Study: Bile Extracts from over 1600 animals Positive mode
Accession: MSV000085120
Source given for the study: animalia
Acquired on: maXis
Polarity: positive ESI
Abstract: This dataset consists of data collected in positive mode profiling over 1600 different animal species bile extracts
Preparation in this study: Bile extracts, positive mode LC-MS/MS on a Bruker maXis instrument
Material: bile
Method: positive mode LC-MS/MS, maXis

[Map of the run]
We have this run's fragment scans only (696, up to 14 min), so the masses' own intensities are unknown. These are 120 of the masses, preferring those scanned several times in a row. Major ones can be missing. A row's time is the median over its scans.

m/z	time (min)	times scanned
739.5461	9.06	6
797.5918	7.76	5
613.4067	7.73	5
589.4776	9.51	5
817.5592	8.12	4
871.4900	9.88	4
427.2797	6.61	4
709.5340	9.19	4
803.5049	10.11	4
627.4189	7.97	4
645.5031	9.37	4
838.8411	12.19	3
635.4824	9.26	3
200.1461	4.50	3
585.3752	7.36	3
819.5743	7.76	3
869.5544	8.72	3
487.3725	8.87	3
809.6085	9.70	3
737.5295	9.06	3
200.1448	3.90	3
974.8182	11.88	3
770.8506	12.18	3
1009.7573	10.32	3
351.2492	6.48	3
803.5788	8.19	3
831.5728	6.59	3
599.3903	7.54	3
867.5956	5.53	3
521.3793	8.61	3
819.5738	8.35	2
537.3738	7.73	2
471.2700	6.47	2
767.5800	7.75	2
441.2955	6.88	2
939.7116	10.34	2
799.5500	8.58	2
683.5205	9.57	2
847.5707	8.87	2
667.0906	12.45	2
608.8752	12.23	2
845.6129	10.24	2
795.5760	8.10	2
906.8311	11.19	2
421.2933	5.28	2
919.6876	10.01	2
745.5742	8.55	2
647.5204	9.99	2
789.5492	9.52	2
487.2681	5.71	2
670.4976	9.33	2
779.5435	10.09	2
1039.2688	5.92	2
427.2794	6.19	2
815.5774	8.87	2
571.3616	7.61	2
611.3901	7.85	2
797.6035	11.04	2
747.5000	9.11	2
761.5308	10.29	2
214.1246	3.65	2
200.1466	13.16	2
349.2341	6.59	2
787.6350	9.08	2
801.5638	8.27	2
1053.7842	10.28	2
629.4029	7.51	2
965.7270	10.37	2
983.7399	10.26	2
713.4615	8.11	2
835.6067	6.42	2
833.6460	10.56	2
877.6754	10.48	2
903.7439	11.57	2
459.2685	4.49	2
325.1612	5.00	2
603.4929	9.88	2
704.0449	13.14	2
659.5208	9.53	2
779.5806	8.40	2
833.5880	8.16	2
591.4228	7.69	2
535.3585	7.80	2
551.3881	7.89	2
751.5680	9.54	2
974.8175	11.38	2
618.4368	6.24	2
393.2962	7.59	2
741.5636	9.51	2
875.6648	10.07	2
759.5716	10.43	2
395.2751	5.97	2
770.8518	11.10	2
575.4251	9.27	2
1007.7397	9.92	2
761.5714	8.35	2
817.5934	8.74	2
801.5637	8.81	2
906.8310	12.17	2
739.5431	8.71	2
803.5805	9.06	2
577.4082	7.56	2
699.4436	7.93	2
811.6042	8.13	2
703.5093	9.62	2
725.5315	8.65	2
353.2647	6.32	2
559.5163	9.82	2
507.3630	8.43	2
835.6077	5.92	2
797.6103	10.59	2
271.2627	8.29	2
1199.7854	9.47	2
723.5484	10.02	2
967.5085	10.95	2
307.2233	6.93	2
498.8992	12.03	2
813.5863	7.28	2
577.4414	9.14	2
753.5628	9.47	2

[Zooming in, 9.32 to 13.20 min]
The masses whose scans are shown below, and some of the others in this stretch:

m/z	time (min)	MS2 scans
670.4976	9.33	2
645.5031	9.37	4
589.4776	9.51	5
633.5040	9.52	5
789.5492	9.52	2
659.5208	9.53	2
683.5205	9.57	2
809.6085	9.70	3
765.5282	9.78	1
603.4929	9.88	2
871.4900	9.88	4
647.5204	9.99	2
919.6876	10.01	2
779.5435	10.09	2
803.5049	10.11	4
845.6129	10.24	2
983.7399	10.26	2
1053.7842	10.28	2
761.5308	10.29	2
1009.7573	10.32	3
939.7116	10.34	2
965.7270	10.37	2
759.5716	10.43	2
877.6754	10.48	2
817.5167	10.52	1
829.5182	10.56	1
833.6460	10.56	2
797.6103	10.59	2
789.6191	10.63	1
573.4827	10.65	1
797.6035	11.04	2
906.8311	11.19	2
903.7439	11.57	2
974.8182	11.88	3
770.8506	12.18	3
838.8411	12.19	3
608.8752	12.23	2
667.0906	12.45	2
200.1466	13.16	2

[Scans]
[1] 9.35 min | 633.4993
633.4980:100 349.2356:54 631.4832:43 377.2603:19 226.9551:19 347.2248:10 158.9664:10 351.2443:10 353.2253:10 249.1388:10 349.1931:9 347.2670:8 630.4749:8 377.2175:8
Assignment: Best ion formula, uncertain: C37H68NaO6+. The selected precursor is its M+2 isotope peak.

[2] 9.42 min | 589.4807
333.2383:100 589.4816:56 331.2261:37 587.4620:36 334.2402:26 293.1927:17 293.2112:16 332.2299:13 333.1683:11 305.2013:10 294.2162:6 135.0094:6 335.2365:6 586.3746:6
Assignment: Fragment formulas: 333.2383 C19H34NaO3+, 331.2261 C19H32NaO3+, 293.2112 C18H29O3+. Ion C35H66NaO5+, likely [M+Na]+ of C35H66O5; structure open. (p = 0.88)

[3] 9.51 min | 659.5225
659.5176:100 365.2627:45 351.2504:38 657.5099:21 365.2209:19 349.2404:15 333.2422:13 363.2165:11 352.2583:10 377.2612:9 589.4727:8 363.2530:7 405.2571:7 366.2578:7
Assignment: Best ion formula, uncertain: C39H72NaO6+.

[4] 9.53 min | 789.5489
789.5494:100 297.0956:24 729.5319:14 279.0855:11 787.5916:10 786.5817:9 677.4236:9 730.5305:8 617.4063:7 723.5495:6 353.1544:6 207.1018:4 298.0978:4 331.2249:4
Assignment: Precursor loses C2H4O2 to 729.5319. Best ion formula, uncertain: C46H78O8P+. Another ion of the same compound would help confirm this.

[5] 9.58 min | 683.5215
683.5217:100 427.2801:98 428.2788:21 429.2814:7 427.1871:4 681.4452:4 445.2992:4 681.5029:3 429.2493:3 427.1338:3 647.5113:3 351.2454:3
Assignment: Best ion formula, uncertain: C41H72NaO6+.

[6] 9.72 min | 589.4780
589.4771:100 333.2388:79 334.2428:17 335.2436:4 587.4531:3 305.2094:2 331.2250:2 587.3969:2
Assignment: Ion C35H66NaO5+, likely [M+Na]+ of C35H66O5; structure open. (p = 0.93)

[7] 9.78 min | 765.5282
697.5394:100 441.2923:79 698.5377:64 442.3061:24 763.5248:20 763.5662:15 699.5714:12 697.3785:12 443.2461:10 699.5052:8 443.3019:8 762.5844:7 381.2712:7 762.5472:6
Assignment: Best ion formula, uncertain: C43H75NO8P+. The selected precursor is its M+1 isotope peak.

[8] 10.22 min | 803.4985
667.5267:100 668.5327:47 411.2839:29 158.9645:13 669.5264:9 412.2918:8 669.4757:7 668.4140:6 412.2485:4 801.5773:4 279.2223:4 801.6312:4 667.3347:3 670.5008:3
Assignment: Best ion formula, uncertain: C44H77KO8P+. Another ion of the same compound would help confirm this.

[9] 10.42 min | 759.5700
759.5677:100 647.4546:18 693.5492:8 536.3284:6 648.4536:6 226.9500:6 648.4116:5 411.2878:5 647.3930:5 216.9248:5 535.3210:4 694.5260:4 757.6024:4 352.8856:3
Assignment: Best ion formula, uncertain: C42H81NO8P+. The selected precursor is its M+1 isotope peak.

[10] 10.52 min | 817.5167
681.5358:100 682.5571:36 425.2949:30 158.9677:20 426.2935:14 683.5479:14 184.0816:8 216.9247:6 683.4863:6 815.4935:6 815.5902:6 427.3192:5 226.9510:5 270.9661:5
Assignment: Best ion formula, uncertain: C45H79KO8P+. Another ion of the same compound would help confirm this. (p = 0.69)

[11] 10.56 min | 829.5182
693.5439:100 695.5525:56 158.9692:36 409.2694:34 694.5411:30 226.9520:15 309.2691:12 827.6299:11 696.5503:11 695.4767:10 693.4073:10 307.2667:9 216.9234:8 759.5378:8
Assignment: Best ion formula, uncertain: C46H79KO8P+. Another ion of the same compound would help confirm this. (p = 0.71)

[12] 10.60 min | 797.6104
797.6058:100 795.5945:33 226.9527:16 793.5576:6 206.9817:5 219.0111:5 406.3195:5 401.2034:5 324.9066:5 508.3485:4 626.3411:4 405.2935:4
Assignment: Best ion formula, uncertain: C46H86O8P+. Another ion of the same compound would help confirm this.

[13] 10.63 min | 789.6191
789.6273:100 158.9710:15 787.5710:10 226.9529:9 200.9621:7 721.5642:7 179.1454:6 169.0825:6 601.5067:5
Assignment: Best ion formula, uncertain: C44H87NO8P+. The selected precursor is its M+1 isotope peak.

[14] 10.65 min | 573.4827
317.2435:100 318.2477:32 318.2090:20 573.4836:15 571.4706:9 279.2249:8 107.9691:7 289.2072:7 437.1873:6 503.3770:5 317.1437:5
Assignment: Tentative formulas, best first: C32H65N2O6+, score 0.13.

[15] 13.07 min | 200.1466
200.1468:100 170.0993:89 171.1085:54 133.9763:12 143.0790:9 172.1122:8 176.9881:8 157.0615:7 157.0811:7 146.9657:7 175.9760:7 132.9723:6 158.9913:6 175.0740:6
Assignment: Tentative formulas, best first: C11H22NS+, score 0.17.

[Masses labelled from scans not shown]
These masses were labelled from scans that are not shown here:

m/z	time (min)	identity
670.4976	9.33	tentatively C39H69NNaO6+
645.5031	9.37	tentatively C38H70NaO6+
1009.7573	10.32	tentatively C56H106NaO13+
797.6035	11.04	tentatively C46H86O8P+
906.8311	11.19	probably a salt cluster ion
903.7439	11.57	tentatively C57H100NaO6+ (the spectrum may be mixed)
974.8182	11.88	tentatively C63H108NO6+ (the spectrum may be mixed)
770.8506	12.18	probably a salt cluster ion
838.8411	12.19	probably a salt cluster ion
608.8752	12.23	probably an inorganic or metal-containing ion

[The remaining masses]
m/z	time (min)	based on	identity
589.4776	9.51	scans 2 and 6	probably C35H66O5 [M+Na]+
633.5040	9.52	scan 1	perhaps an isotope peak of C37H68NaO6+
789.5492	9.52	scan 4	tentatively C46H78O8P+
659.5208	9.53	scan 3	tentatively C39H72NaO6+
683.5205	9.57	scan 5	tentatively C41H72NaO6+
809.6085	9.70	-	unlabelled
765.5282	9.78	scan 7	perhaps an isotope peak of C43H75NO8P+
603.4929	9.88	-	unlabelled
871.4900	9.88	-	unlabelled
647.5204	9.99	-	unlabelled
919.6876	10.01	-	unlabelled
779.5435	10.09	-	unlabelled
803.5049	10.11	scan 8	tentatively C44H77KO8P+
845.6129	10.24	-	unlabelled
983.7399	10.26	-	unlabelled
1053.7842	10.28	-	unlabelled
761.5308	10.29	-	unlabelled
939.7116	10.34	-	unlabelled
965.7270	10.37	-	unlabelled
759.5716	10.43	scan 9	perhaps an isotope peak of C42H81NO8P+
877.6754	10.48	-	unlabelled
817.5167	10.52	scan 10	tentatively C45H79KO8P+
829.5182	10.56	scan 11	tentatively C46H79KO8P+
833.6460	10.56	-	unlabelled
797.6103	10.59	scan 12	tentatively C46H86O8P+
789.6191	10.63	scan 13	perhaps an isotope peak of C44H87NO8P+
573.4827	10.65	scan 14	unlabelled
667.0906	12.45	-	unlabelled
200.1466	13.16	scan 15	unlabelled